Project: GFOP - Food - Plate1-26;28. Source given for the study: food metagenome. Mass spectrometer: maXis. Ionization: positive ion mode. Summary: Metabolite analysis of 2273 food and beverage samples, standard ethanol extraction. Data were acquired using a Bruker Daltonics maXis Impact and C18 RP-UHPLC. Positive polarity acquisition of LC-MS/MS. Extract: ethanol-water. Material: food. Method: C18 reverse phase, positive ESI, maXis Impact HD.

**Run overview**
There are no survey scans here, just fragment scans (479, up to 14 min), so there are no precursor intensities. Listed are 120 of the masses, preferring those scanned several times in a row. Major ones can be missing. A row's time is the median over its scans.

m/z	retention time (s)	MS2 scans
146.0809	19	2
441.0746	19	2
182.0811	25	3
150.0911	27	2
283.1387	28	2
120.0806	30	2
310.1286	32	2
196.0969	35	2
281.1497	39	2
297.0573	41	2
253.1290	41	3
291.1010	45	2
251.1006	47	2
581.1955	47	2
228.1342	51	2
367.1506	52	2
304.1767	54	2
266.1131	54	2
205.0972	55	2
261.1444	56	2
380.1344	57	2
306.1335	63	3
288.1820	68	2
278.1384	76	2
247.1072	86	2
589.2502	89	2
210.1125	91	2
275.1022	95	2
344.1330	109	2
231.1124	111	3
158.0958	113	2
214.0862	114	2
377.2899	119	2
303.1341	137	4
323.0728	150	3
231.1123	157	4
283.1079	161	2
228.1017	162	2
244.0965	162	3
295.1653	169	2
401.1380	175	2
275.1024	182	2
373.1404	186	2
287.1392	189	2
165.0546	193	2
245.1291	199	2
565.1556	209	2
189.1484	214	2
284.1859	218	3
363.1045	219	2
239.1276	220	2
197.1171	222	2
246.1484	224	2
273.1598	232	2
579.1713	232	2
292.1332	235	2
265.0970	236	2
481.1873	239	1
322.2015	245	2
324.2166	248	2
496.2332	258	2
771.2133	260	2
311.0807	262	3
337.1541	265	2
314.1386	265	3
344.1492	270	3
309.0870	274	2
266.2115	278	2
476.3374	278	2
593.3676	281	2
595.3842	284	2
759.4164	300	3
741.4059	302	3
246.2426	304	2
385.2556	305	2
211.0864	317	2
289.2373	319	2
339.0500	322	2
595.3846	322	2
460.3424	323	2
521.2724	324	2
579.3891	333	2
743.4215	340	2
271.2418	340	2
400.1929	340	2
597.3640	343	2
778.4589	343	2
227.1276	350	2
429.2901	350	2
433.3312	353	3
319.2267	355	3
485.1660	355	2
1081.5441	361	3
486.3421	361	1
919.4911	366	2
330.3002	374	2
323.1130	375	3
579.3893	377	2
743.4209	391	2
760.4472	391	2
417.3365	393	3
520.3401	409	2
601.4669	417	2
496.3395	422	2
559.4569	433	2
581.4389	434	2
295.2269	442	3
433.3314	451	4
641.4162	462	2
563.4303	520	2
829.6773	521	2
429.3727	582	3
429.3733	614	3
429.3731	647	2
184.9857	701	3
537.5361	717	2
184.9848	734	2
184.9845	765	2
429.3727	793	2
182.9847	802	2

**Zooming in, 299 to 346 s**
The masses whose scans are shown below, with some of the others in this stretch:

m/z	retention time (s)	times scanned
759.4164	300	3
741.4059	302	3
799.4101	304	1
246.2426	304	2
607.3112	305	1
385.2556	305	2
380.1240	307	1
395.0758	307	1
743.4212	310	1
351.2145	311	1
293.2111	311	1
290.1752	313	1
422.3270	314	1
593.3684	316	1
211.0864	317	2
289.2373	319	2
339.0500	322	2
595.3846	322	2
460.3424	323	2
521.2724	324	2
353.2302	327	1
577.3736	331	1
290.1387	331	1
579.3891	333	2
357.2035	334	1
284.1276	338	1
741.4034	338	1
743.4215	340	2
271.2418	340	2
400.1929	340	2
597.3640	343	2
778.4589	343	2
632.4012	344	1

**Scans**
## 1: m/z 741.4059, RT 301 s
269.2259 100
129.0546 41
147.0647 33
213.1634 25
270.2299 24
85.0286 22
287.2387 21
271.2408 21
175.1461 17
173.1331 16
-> C38H61O14+; most likely C38H60O14 as [M+H]+. No structure assigned. Confidence 0.72.
Assigned peaks:
- 271.2408 C20H31+
- 269.2259 C20H29+
- 213.1634 C16H21+
- 173.1331 C13H17+
- 147.0647 C6H11O4+
- 129.0546 C6H9O3+
- 85.0286 C4H5O2+

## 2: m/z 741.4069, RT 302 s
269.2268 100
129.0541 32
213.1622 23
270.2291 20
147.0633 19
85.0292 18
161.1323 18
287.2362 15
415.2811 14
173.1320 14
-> C38H61O14+; most likely C38H60O14 as [M+H]+. No structure assigned. Confidence 0.73.
Assigned peaks:
- 287.2362 C20H31O+
- 269.2268 C20H29+
- 173.1320 C13H17+
- 161.1323 C12H17+
- 129.0541 C6H9O3+
- 85.0292 C4H5O2+

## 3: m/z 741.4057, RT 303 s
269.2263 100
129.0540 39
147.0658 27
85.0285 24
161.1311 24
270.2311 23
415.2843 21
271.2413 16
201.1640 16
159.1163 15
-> C38H61O14+; most likely C38H60O14 as [M+H]+. No structure assigned. Confidence 0.72.
Assigned peaks:
- 415.2843 C26H39O4+
- 271.2413 C20H31+
- 269.2263 C20H29+
- 201.1640 C15H21+
- 159.1163 C12H15+
- 147.0658 C6H11O4+
- 129.0540 C6H9O3+
- 85.0285 C4H5O2+

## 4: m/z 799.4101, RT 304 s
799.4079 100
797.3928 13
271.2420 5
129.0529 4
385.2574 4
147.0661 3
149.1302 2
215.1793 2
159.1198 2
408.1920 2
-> Tentative composition C38H64NaO16+. This ion alone may not settle the call. Confidence 0.75.
Assigned peaks:
- 799.4079 precursor
- 408.1920 C25H28O5+•
- 385.2574 C21H37O6+
- 271.2420 C20H31+
- 215.1793 C16H23+
- 129.0529 C4H10NaO3+

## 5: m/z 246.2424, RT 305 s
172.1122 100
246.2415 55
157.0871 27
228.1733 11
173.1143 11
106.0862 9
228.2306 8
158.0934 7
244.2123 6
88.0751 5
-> Tentative composition C14H32NO2+. Some main peaks are unassigned, so the spectrum may be mixed.

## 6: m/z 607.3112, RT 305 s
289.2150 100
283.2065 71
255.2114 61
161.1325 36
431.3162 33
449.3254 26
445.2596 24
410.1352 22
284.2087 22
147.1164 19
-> Ion formula C32H47O11+; adduct and structure open.

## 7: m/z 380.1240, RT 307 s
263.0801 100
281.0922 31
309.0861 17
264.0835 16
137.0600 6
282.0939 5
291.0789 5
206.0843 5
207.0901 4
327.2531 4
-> C20H18N3O5+; most likely C20H17N3O5 as [M+H]+. No structure assigned. Confidence 0.95.
Assigned peaks:
- 309.0861 C17H13N2O4+ (loss of C3H5NO)
- 281.0922 C16H13N2O3+ (loss of C4H5NO2)
- 263.0801 C16H11N2O2+
- 137.0600 C8H9O2+
Possible structures for C20H17N3O5 [M+H]+ (probability):
- CC(NC(=O)c1cc2c([nH]c3ccccc32)c(-c2ccc(CO)o2)n1)C(=O)O (in silico): 20%
- other: 80%

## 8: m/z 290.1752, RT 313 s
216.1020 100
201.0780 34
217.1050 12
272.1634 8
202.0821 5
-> Ion formula C17H24NO3+; adduct and structure open. Confidence 1.00.
Assigned peaks:
- 272.1634 C17H22NO2+ (loss of H2O)
- 216.1020 C13H14NO2+ (loss of C4H10O)
- 201.0780 C12H11NO2+•

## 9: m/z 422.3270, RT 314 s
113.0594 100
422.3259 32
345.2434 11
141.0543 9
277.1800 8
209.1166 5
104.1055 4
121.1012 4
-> Ion formula C25H44NO4+; adduct and structure open. Confidence 0.99. Class: Prenol lipids.
Assigned peaks:
- 422.3259 precursor
- 277.1800 C17H25O3+
- 209.1166 C12H17O3+
- 141.0543 C7H9O3+
- 121.1012 C9H13+
- 113.0594 C6H9O2+

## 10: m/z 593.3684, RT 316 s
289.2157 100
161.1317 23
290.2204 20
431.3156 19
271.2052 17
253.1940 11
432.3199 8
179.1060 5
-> Ion formula C33H53O9+; adduct and structure open. Confidence 0.98. Class: Steroids and steroid derivatives.
Assigned peaks:
- 431.3156 C27H43O4+
- 289.2157 C19H29O2+
- 271.2052 C19H27O+
- 253.1940 C19H25+
- 179.1060 C11H15O2+
- 161.1317 C12H17+

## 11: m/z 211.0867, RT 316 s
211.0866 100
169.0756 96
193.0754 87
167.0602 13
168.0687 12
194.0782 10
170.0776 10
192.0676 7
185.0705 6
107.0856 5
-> 1-acetyl beta carboline, C13H10N2O, [M+H]+, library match (level 2). SMILES O=C(C)c1nccc2c1[nH]c1ccccc12 Isomers are not excluded. (Alkaloids and derivatives / Harmala alkaloids).
Assigned peaks:
- 211.0866 precursor
- 193.0754 C13H9N2+ (loss of H2O)
- 185.0705 C11H9N2O+ (loss of C2H2)
- 169.0756 C11H9N2+ (loss of C2H2O)
- 167.0602 C11H7N2+ (loss of C2H4O)

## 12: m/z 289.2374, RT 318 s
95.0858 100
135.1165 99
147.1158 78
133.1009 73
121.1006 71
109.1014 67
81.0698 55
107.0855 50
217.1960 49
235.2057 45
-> C16H33O4+; most likely C16H32O4 as [M+H]+. No structure assigned. Confidence 1.00.
Assigned peaks:
- 235.2057 C16H27O+ (loss of 3 H2O)
- 147.1158 C11H15+
- 135.1165 C10H15+
- 133.1009 C10H13+
- 121.1006 C9H13+
- 109.1014 C8H13+
- 107.0855 C8H11+
- 95.0858 C7H11+
- 81.0698 C6H9+
Possible structures for C16H32O4 [M+H]+ (probability):
- 9,16-dihydroxy-palmitic acid, O=C(O)CCCCCCCC(O)CCCCCCCO: 6%
- 10,16-dihydroxyhexadecanoic acid, O=C(O)CCCCCCCCC(O)CCCCCCO: 5%
- 8,16-dihydroxyhexadecanoic acid, O=C(O)CCCCCCC(O)CCCCCCCCO: 4%
- other: 85%

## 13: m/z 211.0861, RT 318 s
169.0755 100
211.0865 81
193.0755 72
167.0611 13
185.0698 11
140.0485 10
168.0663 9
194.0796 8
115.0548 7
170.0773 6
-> [M+H]+ of 1-acetyl beta carboline (C13H10N2O); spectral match. CC(=O)c1nccc2c1[nH]c1ccccc12. (Alkaloids and derivatives / Harmala alkaloids).
Assigned peaks:
- 211.0865 precursor
- 193.0755 C13H9N2+ (loss of H2O)
- 185.0698 C11H9N2O+ (loss of C2H2)
- 169.0755 C11H9N2+ (loss of C2H2O)
- 167.0611 C11H7N2+ (loss of C2H4O)

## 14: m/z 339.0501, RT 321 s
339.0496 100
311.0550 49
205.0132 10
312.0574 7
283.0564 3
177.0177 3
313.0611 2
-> C18H11O7+; most likely C18H10O7 as [M+H]+. No structure assigned. Confidence 0.80.
Assigned peaks:
- 339.0496 precursor
- 311.0550 C17H11O6+ (loss of CO)
- 177.0177 C9H5O4+
Possible structures for C18H10O7 [M+H]+ (probability):
- 2,7,8-trihydroxy-3-(4-hydroxyphenyl)dibenzofuran-1,4-dione, O=C1C(c2ccc(O)cc2)=C(O)C(=O)c2c1oc1cc(O)c(O)cc21: 16%
- other: 84%

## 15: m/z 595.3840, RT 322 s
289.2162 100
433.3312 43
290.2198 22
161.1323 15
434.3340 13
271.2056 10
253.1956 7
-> C33H55O9+; most likely C33H54O9 as [M+H]+. No structure assigned. Confidence 0.94. Class: Steroids and steroid derivatives.
Assigned peaks:
- 433.3312 C27H45O4+
- 289.2162 C19H29O2+
- 271.2056 C19H27O+
- 161.1323 C12H17+

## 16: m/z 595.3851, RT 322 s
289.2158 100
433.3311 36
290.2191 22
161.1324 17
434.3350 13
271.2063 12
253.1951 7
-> C33H55O9+; most likely C33H54O9 as [M+H]+. No structure assigned. Confidence 0.93. Class: Steroids and steroid derivatives.
Assigned peaks:
- 433.3311 C27H45O4+
- 289.2158 C19H29O2+
- 253.1951 C19H25+
- 161.1324 C12H17+

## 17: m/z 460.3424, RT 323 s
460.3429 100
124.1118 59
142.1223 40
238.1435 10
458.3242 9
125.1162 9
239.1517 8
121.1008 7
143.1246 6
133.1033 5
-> Tentative composition C28H46NO4+. Confidence 0.53.
Assigned peaks:
- 460.3429 precursor
- 239.1517 C13H21NO3+•
- 238.1435 C13H20NO3+
- 142.1223 C8H16NO+
- 124.1118 C8H14N+
- 121.1008 C9H13+

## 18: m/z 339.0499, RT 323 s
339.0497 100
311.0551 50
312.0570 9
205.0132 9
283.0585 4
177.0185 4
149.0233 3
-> C18H11O7+; most likely C18H10O7 as [M+H]+. No structure assigned. Confidence 0.81.
Assigned peaks:
- 339.0497 precursor
- 311.0551 C17H11O6+ (loss of CO)
- 283.0585 C16H11O5+ (loss of C2O2)
- 177.0185 C9H5O4+
- 149.0233 C8H5O3+
Possible structures for C18H10O7 [M+H]+ (probability):
- 2,7,8-trihydroxy-3-(4-hydroxyphenyl)dibenzofuran-1,4-dione, O=C1C(c2ccc(O)cc2)=C(O)C(=O)c2c1oc1cc(O)c(O)cc21: 17%
- other: 83%

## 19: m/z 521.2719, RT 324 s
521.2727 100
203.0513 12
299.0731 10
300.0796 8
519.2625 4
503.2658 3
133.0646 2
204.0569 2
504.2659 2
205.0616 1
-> C26H42NaO9+; most likely C26H42O9 as [M+Na]+. No structure assigned. Confidence 0.94.
Assigned peaks:
- 521.2727 precursor
- 299.0731 C11H16NaO8+
- 203.0513 C6H12NaO6+
- 133.0646 C9H9O+

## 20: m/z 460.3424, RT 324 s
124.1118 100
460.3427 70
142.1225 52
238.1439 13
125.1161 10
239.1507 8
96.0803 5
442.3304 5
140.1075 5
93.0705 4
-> Ion formula C28H46NO4+; adduct and structure open. Confidence 0.98.
Assigned peaks:
- 460.3427 precursor
- 442.3304 C28H44NO3+ (loss of H2O)
- 238.1439 C13H20NO3+
- 142.1225 C8H16NO+
- 140.1075 C8H14NO+
- 124.1118 C8H14N+
- 96.0803 C6H10N+
- 93.0705 C7H9+

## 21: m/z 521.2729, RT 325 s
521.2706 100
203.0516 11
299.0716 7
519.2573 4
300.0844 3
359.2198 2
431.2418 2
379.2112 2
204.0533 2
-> C26H42NaO9+; most likely C26H42O9 as [M+Na]+. No structure assigned. Confidence 0.94.
Assigned peaks:
- 521.2706 precursor
- 431.2418 C25H35O6+
- 379.2112 C21H31O6+
- 359.2198 C20H32NaO4+
- 300.0844 C13H16O8+•
- 203.0516 C6H12NaO6+

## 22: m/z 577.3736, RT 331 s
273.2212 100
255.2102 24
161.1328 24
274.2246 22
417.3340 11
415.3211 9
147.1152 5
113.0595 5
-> Ion formula C33H53O8+; adduct and structure open. Confidence 0.95.
Assigned peaks:
- 417.3340 C27H45O3+
- 415.3211 C27H43O3+
- 273.2212 C19H29O+
- 255.2102 C19H27+
- 161.1328 C12H17+
- 113.0595 C6H9O2+

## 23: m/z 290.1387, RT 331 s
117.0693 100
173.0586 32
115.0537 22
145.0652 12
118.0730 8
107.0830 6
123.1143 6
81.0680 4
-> Ion formula C16H20NO4+; adduct and structure open. Confidence 1.00. Class: Carboxylic acids and derivatives.
Assigned peaks:
- 173.0586 C11H9O2+
- 145.0652 C10H9O+
- 117.0693 C9H9+
- 115.0537 C9H7+

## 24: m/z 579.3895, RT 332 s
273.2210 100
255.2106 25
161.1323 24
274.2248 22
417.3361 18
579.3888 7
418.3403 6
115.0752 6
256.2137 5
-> [M+H]+ of C33H54O8; probably Timosaponin a1, CC1CCC2(OC1)OC1CC3C4CCC5CC(OC6OC(CO)C(O)C(O)C6O)CCC5(C)C4CCC3(C)C1C2C or a near isomer. Confidence 0.72.
Assigned peaks:
- 579.3888 precursor
- 417.3361 C27H45O3+
- 273.2210 C19H29O+
- 255.2106 C19H27+
- 161.1323 C12H17+
- 115.0752 C6H11O2+
Possible structures (probability):
- Timosaponin a1, CC1CCC2(OC1)OC1CC3C4CCC5CC(OC6OC(CO)C(O)C(O)C6O)CCC5(C)C4CCC3(C)C1C2C as [M+H]+: 18%
- Asparagoside B, CC(CCC1(O)OC2CC3C4CCC5CC(O)CCC5(C)C4CCC3(C)C2C1C)COC1OC(CO)C(O)C(O)C1O as [M+H-H2O]+: 7%
- other: 75%

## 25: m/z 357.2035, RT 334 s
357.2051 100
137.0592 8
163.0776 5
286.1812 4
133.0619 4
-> Ion formula C20H30NaO4+; adduct and structure open. Confidence 0.94.
Assigned peaks:
- 357.2051 precursor
- 137.0592 C8H9O2+
- 133.0619 C7H10NaO+

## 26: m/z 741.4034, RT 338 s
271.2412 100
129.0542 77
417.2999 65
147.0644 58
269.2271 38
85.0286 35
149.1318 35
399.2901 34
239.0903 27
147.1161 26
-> Fragments with one fitting formula: 149.1318 C11H17+, 147.1161 C11H15+, 129.0542 C6H9O3+, 85.0286 C4H5O2+.

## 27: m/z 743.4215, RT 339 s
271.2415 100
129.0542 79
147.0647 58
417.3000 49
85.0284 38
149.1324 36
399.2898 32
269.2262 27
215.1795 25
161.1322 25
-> C38H63O14+; most likely C38H62O14 as [M+H]+. No structure assigned. Confidence 0.77. Class: Prenol lipids.
Assigned peaks:
- 417.3000 C26H41O4+
- 399.2898 C26H39O3+
- 271.2415 C20H31+
- 269.2262 C20H29+
- 215.1795 C16H23+
- 161.1322 C12H17+
- 149.1324 C11H17+
- 147.0647 C6H11O4+
- 129.0542 C6H9O3+
- 85.0284 C4H5O2+

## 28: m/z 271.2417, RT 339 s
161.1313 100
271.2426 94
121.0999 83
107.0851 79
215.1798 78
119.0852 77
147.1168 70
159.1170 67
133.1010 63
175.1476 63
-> Ion formula C20H31+; adduct and structure open. Confidence 1.00.
Assigned peaks:
- 271.2426 precursor
- 215.1798 C16H23+ (loss of C4H8)
- 175.1476 C13H19+ (loss of C7H12)
- 161.1313 C12H17+
- 159.1170 C12H15+
- 147.1168 C11H15+
- 133.1010 C10H13+
- 119.0852 C9H11+
- 107.0851 C8H11+

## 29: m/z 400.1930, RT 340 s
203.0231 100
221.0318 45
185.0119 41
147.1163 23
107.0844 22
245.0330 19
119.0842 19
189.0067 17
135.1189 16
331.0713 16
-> Fragments with one fitting formula: 147.1163 C11H15+.

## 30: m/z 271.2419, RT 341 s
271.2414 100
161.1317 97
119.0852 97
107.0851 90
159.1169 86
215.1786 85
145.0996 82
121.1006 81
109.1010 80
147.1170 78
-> Ion formula C20H31+; adduct and structure open. Confidence 1.00.
Assigned peaks:
- 271.2414 precursor
- 215.1786 C16H23+ (loss of C4H8)
- 161.1317 C12H17+
- 159.1169 C12H15+
- 147.1170 C11H15+
- 121.1006 C9H13+
- 119.0852 C9H11+
- 109.1010 C8H13+
- 107.0851 C8H11+

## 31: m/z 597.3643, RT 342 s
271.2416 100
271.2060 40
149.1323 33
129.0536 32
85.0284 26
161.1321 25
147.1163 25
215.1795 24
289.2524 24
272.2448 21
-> Ion formula C32H53O10+; adduct and structure open. Confidence 1.00. Class: Prenol lipids.
Assigned peaks:
- 289.2524 C20H33O+
- 271.2416 C20H31+
- 271.2060 C19H27O+
- 215.1795 C16H23+
- 161.1321 C12H17+
- 149.1323 C11H17+
- 147.1163 C11H15+
- 129.0536 C6H9O3+
- 85.0284 C4H5O2+

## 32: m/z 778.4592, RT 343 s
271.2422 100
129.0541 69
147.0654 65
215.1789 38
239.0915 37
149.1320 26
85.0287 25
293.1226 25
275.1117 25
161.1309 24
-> C38H68NO15+; most likely C38H64O15 as [M+NH4]+. No structure assigned. Confidence 0.99. Class: Prenol lipids.
Assigned peaks:
- 293.1226 C12H21O8+
- 275.1117 C12H19O7+
- 271.2422 C20H31+
- 239.0915 C12H15O5+
- 215.1789 C16H23+
- 149.1320 C11H17+
- 147.0654 C6H11O4+
- 129.0541 C6H9O3+
- 85.0287 C4H5O2+

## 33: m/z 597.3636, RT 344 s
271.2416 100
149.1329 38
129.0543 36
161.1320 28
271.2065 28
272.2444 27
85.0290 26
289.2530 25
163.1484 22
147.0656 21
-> Ion formula C32H53O10+; adduct and structure open. Confidence 1.00. Class: Prenol lipids.
Assigned peaks:
- 289.2530 C20H33O+
- 271.2416 C20H31+
- 163.1484 C12H19+
- 161.1320 C12H17+
- 149.1329 C11H17+
- 147.0656 C6H11O4+
- 129.0543 C6H9O3+
- 85.0290 C4H5O2+

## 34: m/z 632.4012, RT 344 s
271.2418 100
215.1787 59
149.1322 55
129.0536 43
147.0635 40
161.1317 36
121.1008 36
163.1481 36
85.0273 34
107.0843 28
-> C32H58NO11+; most likely C32H54O11 as [M+NH4]+. No structure assigned. Confidence 0.99. Class: Prenol lipids.
Assigned peaks:
- 271.2418 C20H31+
- 215.1787 C16H23+
- 163.1481 C12H19+
- 161.1317 C12H17+
- 149.1322 C11H17+
- 129.0536 C6H9O3+
- 121.1008 C9H13+
- 85.0273 C4H5O2+
Possible structures for C32H54O11 [M+NH4]+ (probability):
- C=CC(C)(CCC=C(C)CCC=C(C)CCC=C(C)COC1OC(C)C(O)C(O)C1O)OC1OC(CO)C(O)C(O)C1O (in silico): 9%
- C=CC(C)(CCC=C(C)CCC=C(C)CCC=C(C)COC1OC(CO)C(O)C(O)C1O)OC1OC(C)C(O)C(O)C1O (in silico): 4%
- C=CC(C)(CCC=C(C)CCC=C(C)CCC=C(C)CO)OC1OC(CO)C(OC2OC(C)C(O)C(O)C2O)C(O)C1O: 4%
- other: 83%

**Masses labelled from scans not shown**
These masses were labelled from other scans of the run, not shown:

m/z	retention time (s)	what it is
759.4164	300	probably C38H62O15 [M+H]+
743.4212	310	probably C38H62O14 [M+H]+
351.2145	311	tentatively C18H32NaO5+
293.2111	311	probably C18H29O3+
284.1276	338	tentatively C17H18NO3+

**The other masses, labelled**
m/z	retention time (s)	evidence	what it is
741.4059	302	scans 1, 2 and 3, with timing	probably [M+H-H2O]+ of the molecule that gives 759.4164 (C38H62O15)
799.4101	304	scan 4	tentatively C38H64NaO16+
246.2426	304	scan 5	tentatively C14H32NO2+ (the spectrum may be mixed)
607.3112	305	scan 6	probably C32H47O11+
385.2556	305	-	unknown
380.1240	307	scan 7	probably C20H17N3O5 [M+H]+
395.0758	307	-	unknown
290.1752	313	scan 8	C17H24NO3+
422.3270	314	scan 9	C25H44NO4+
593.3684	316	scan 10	C33H53O9+
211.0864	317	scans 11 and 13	putatively 1-acetyl beta carboline, C13H10N2O [M+H]+
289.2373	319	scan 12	probably C16H32O4 [M+H]+
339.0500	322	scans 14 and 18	probably C18H10O7 [M+H]+
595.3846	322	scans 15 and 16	probably C33H54O9 [M+H]+
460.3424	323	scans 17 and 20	tentatively C28H46NO4+
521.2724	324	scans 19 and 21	probably C26H42O9 [M+Na]+
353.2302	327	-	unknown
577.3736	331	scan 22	C33H53O8+
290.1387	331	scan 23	C16H20NO4+
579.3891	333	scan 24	likely Timosaponin a1 or an isomer, C33H54O8 [M+H]+
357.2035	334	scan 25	C20H30NaO4+
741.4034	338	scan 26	unknown
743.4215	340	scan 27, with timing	probably [M+H-H2O]+ of the molecule that gives 778.4589 (C38H64O15)
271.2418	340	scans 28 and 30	C20H31+
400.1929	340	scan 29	unknown
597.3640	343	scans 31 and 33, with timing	probably [M+H-H2O]+ of the molecule that gives 632.4012 (C32H54O11)
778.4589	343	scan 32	probably C38H64O15 [M+NH4]+
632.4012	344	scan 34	probably C32H54O11 [M+NH4]+

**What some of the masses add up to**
- At 300 s, 2 masses probably come from one molecule, C38H62O15: 759.4164 [M+H]+ and 741.4059 [M+H-H2O]+.
- At 343 s, 2 masses probably come from one molecule, C38H64O15: 778.4589 [M+NH4]+ and 743.4215 [M+H-H2O]+.
- At 344 s, 2 masses probably come from one molecule, C32H54O11: 632.4012 [M+NH4]+ and 597.3640 [M+H-H2O]+.